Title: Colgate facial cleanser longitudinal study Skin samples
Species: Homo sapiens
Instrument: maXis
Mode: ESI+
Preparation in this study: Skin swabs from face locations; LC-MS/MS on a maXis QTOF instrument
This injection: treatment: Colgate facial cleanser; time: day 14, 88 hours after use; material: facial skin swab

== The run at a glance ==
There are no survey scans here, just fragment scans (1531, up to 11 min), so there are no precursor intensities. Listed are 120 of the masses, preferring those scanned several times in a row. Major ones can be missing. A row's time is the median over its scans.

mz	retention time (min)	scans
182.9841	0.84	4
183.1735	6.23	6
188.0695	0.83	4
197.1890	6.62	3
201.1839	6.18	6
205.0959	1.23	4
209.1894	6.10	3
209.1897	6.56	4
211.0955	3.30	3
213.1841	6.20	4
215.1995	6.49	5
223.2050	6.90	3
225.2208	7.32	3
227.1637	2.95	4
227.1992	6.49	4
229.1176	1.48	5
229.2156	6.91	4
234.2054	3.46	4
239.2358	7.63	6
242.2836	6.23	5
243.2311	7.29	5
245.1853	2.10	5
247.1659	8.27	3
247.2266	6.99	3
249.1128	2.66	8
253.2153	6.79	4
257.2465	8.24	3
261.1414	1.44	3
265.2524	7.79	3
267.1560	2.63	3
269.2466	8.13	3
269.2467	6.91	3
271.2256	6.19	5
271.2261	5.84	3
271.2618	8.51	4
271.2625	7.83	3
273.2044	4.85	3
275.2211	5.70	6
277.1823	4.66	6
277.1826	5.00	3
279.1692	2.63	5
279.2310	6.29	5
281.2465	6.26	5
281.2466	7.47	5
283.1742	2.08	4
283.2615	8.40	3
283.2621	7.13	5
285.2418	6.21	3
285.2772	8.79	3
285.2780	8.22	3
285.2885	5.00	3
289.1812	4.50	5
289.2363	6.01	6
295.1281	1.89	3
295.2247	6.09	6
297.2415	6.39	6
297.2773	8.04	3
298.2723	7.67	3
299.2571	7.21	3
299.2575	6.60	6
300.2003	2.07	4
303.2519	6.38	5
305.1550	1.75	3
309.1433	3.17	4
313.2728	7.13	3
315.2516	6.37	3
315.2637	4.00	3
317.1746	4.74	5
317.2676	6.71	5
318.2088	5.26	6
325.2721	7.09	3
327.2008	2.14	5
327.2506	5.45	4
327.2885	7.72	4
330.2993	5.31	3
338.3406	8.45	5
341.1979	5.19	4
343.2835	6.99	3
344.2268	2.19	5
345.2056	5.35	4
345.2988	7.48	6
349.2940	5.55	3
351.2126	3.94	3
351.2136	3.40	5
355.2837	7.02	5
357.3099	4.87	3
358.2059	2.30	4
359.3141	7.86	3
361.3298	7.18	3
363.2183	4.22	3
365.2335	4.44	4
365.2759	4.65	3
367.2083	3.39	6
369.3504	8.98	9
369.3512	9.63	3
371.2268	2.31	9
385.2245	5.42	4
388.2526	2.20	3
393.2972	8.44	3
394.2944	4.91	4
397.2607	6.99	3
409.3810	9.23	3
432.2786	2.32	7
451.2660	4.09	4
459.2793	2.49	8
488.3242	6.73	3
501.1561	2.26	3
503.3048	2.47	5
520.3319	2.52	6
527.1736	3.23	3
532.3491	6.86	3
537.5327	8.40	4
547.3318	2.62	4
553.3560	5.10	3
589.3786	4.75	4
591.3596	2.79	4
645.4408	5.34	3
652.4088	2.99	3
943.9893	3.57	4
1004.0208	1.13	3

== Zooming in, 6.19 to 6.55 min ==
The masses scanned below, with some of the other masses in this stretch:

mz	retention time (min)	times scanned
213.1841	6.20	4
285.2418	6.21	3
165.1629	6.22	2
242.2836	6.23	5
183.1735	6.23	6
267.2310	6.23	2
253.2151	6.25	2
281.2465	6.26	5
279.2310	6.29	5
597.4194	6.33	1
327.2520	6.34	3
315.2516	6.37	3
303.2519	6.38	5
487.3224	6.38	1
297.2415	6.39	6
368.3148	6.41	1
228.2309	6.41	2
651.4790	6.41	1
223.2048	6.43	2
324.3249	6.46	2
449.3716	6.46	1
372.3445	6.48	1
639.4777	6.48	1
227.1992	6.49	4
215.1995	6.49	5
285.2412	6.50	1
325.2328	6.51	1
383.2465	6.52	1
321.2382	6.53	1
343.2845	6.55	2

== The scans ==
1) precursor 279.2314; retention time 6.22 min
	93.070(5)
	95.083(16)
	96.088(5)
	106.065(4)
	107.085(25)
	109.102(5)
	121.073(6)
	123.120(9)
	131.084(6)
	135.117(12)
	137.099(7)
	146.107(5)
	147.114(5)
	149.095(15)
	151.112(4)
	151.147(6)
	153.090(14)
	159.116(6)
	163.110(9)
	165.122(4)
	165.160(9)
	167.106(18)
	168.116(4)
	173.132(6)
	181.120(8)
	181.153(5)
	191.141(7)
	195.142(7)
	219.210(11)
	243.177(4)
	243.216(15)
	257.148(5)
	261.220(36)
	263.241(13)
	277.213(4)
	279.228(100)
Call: Composition C18H31O2+; not identified further.
Annotated peaks:
  m/z 93.070 C7H9+ (C11H22O2 lost)
  m/z 107.085 C8H11+ (C10H20O2 lost)
  m/z 131.084 C10H11+
  m/z 135.117 C10H15+ (C8H16O2 lost)
  m/z 149.095 C10H13O+ (C8H18O lost)
  m/z 151.112 C10H15O+ (C8H16O lost)
  m/z 151.147 C11H19+ (C7H12O2 lost)
  m/z 153.090 C9H13O2+ (C9H18 lost)
  m/z 163.110 C11H15O+ (C7H16O lost)
  m/z 167.106 C10H15O2+ (C8H16 lost)
  m/z 191.141 C13H19O+ (C5H12O lost)
  m/z 219.210 C16H27+ (C2H4O2 lost)
  m/z 261.220 C18H29O+ (H2O lost)
  m/z 279.228 C18H31O2+ precursor

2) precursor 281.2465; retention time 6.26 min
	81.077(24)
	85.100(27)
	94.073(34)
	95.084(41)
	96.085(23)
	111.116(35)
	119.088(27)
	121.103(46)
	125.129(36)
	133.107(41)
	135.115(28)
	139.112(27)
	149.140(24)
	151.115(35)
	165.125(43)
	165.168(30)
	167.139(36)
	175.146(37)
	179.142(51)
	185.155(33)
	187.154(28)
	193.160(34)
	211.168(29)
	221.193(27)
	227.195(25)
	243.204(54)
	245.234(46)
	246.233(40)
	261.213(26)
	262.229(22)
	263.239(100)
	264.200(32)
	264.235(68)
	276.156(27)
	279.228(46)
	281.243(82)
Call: Small ions: 139.112 C9H15O+, 111.116 C8H15+, 85.100 C6H13+. Formula: undetermined. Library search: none.

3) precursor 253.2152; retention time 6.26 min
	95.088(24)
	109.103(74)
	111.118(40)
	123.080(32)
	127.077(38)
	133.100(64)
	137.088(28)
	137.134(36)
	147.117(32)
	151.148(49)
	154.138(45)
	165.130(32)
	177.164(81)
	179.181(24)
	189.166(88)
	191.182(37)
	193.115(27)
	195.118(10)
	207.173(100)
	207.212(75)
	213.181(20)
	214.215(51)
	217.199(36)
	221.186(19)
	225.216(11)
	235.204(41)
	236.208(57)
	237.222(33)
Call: Mass differences fit H2O to 235.204, C2H6O to 207.173. Small ions: 151.148 C11H19+. Formula: undetermined. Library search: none.

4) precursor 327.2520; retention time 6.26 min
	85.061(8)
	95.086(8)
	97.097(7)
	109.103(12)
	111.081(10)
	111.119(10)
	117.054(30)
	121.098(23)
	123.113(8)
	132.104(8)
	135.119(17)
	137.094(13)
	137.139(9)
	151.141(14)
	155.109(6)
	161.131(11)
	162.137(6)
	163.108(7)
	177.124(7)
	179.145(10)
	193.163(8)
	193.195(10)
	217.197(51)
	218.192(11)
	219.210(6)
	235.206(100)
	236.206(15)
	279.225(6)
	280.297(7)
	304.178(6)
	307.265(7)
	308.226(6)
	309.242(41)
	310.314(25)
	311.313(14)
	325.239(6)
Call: A weak lead: MG 16:2, C19H34O4, [M+H]+.

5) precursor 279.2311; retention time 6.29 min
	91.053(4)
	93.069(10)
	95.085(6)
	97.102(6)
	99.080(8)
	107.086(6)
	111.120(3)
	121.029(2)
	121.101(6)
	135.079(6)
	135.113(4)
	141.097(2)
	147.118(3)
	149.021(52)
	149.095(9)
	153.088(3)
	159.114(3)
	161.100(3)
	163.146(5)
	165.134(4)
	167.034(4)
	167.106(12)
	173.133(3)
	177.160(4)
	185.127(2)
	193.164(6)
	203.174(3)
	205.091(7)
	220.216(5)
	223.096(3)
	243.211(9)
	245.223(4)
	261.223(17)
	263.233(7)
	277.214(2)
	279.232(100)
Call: Composition C18H31O2+; not identified further.

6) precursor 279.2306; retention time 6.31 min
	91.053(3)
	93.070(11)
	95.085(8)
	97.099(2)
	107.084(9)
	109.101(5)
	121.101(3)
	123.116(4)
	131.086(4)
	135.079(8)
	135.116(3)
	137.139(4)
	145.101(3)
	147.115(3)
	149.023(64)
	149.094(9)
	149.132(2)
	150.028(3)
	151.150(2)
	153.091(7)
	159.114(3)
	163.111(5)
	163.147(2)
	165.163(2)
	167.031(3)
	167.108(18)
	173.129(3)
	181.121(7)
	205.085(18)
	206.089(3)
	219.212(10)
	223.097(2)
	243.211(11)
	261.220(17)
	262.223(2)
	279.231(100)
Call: Composition C18H31O2+; not identified further.

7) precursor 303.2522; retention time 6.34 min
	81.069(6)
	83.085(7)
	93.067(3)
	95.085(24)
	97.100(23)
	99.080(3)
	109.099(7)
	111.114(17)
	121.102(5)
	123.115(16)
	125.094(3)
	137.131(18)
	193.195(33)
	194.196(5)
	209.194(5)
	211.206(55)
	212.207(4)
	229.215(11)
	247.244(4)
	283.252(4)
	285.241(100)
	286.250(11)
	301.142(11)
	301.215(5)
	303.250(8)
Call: Level 3: C17H34O4 | [M+H]+ | MG 14:0 or isomer. Belongs to monoacylglycerol.
Annotated peaks:
  m/z 81.069 C6H9+
  m/z 83.085 C6H11+
  m/z 95.085 C7H11+
  m/z 97.100 C7H13+
  m/z 137.131 C10H17+
  m/z 193.195 C14H25+
  m/z 211.206 C14H27O+ (C3H8O3 lost)
  m/z 229.215 C14H29O2+ (C3H6O2 lost)
  m/z 285.241 C17H33O3+ (H2O lost)
  m/z 303.250 C17H35O4+ precursor

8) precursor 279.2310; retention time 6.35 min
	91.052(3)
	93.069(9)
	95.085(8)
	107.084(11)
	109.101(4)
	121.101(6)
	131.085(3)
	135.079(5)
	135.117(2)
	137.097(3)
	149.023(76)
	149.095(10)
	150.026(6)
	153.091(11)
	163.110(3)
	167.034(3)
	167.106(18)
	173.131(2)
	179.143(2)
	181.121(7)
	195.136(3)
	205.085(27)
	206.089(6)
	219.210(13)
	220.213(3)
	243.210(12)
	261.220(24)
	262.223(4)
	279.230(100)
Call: Ion C18H31O2+, likely [M+H]+ of C18H30O2; structure open.
Annotated peaks:
  m/z 91.052 C7H7+ (C11H24O2 lost)
  m/z 93.069 C7H9+ (C11H22O2 lost)
  m/z 95.085 C7H11+ (C11H20O2 lost)
  m/z 107.084 C8H11+ (C10H20O2 lost)
  m/z 109.101 C8H13+ (C10H18O2 lost)
  m/z 121.101 C9H13+ (C9H18O2 lost)
  m/z 135.079 C9H11O+ (C9H20O lost)
  m/z 149.095 C10H13O+ (C8H18O lost)
  m/z 153.091 C9H13O2+ (C9H18 lost)
  m/z 167.106 C10H15O2+ (C8H16 lost)
  m/z 181.121 C11H17O2+ (C7H14 lost)
  m/z 195.136 C12H19O2+ (C6H12 lost)
  m/z 219.210 C16H27+ (C2H4O2 lost)
  m/z 243.210 C18H27+ (2 H2O lost)
  m/z 261.220 C18H29O+ (H2O lost)
  m/z 279.230 C18H31O2+ precursor

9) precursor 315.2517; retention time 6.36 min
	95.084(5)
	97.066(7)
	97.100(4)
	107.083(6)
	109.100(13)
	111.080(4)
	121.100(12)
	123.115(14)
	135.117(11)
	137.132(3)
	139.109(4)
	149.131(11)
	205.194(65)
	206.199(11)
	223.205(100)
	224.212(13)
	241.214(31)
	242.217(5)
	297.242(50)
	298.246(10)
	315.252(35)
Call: Ion C18H35O4+, likely [M+H]+ of C18H34O4; structure open. Likely class: Glycerolipids.
Annotated peaks:
  m/z 95.084 C7H11+
  m/z 97.066 C6H9O+
  m/z 109.100 C8H13+
  m/z 111.080 C7H11O+
  m/z 121.100 C9H13+
  m/z 123.115 C9H15+ (C9H20O4 lost)
  m/z 135.117 C10H15+
  m/z 149.131 C11H17+
  m/z 205.194 C15H25+
  m/z 223.205 C15H27O+ (C3H8O3 lost)
  m/z 241.214 C15H29O2+ (C3H6O2 lost)
  m/z 297.242 C18H33O3+ (H2O lost)
  m/z 315.252 C18H35O4+ precursor

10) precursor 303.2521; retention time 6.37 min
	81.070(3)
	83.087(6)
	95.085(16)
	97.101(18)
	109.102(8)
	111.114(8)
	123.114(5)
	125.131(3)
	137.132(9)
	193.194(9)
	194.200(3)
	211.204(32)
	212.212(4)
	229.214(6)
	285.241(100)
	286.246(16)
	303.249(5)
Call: MG 14:0, C17H34O4, [M+H]+ (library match). Branching and the place of the chain on the backbone are not determined.
Annotated peaks:
  m/z 81.070 C6H9+
  m/z 95.085 C7H11+
  m/z 97.101 C7H13+
  m/z 109.102 C8H13+
  m/z 137.132 C10H17+
  m/z 193.194 C14H25+
  m/z 211.204 C14H27O+ (C3H8O3 lost)
  m/z 229.214 C14H29O2+ (C3H6O2 lost)
  m/z 285.241 C17H33O3+ (H2O lost)
  m/z 303.249 C17H35O4+ precursor

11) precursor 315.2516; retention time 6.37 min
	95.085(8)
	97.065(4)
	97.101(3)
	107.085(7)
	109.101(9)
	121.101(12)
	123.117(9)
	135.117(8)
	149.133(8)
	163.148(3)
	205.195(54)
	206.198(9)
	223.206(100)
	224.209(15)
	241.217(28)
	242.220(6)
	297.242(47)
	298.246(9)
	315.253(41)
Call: Ion C18H35O4+, likely [M+H]+ of C18H34O4; structure open. Likely class: Glycerolipids.
Annotated peaks:
  m/z 95.085 C7H11+
  m/z 107.085 C8H11+
  m/z 109.101 C8H13+
  m/z 121.101 C9H13+
  m/z 123.117 C9H15+ (C9H20O4 lost)
  m/z 135.117 C10H15+
  m/z 149.133 C11H17+
  m/z 205.195 C15H25+
  m/z 223.206 C15H27O+ (C3H8O3 lost)
  m/z 241.217 C15H29O2+ (C3H6O2 lost)
  m/z 297.242 C18H33O3+ (H2O lost)
  m/z 315.253 C18H35O4+ precursor

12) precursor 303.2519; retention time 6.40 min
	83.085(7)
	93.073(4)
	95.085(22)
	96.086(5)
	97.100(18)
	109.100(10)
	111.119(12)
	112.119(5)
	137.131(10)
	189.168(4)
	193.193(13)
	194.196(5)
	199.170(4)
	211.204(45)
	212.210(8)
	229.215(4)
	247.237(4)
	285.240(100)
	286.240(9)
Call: Tentative: MG 14:0 (C17H34O4, [M+H]+).
Annotated peaks:
  m/z 83.085 C6H11+
  m/z 95.085 C7H11+
  m/z 97.100 C7H13+
  m/z 109.100 C8H13+
  m/z 137.131 C10H17+
  m/z 193.193 C14H25+
  m/z 211.204 C14H27O+ (C3H8O3 lost)
  m/z 229.215 C14H29O2+ (C3H6O2 lost)
  m/z 285.240 C17H33O3+ (H2O lost)

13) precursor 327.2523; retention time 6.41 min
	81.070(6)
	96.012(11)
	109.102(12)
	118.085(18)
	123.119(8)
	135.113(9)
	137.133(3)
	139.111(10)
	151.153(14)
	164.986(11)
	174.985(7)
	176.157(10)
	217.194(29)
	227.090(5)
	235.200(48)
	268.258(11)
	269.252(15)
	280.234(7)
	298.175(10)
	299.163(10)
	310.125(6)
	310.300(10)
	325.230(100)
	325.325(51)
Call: Composition C19H35O4+; not identified further. A better scan would help confirm this. Much of the strong signal is not assigned to this ion.

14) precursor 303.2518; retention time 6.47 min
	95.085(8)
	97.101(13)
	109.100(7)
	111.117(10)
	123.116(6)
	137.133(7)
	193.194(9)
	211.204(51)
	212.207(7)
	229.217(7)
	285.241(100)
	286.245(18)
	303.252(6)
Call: [M+H]+ of MG 14:0, C17H34O4; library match, given at the level the spectrum supports. Class: monoacylglycerol.
Annotated peaks:
  m/z 95.085 C7H11+
  m/z 97.101 C7H13+
  m/z 109.100 C8H13+
  m/z 111.117 C8H15+ (C9H20O4 lost)
  m/z 123.116 C9H15+
  m/z 137.133 C10H17+
  m/z 193.194 C14H25+
  m/z 211.204 C14H27O+ (C3H8O3 lost)
  m/z 285.241 C17H33O3+ (H2O lost)
  m/z 303.252 C17H35O4+ precursor

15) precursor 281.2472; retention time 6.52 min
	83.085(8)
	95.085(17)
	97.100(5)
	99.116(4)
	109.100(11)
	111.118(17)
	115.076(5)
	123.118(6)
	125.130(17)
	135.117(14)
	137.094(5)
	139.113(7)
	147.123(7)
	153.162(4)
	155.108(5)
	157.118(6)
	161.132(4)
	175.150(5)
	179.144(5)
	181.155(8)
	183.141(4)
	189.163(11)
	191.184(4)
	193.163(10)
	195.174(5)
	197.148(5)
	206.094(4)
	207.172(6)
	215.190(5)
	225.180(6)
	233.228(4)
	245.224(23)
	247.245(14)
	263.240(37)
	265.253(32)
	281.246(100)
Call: Composition C18H33O2+; not identified further.

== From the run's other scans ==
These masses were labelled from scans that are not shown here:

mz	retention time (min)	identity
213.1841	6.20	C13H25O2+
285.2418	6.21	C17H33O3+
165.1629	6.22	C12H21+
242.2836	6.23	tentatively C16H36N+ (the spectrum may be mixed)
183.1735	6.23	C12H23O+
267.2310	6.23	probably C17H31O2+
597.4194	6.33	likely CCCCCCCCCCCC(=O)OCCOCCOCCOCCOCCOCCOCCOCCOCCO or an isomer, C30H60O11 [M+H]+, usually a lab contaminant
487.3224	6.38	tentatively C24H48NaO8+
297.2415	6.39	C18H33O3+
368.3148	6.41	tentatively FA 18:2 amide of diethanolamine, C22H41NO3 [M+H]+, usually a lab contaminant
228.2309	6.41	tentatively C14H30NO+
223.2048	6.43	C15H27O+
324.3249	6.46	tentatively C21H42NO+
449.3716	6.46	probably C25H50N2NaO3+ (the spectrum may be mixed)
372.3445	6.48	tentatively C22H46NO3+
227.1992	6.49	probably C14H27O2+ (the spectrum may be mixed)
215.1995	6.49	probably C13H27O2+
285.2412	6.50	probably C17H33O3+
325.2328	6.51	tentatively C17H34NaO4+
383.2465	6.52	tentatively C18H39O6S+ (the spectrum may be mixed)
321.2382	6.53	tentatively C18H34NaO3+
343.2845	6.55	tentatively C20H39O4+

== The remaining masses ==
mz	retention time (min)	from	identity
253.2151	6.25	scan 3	not assigned
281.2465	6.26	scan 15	probably C18H33O2+
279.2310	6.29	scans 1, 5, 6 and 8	probably C18H30O2 [M+H]+
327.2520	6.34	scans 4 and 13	tentatively MG 16:2, C19H34O4 [M+H]+
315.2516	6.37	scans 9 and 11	probably C18H34O4 [M+H]+
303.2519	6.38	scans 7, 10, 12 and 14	putatively MG 14:0, C17H34O4 [M+H]+
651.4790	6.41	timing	probably [2M+Na]+ of the molecule that gives 315.2516 (C18H34O4)
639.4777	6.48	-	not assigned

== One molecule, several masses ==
- At 6.37 min, 2 masses probably come from one molecule, C18H34O4: 315.2516 [M+H]+ and 651.4790 [2M+Na]+.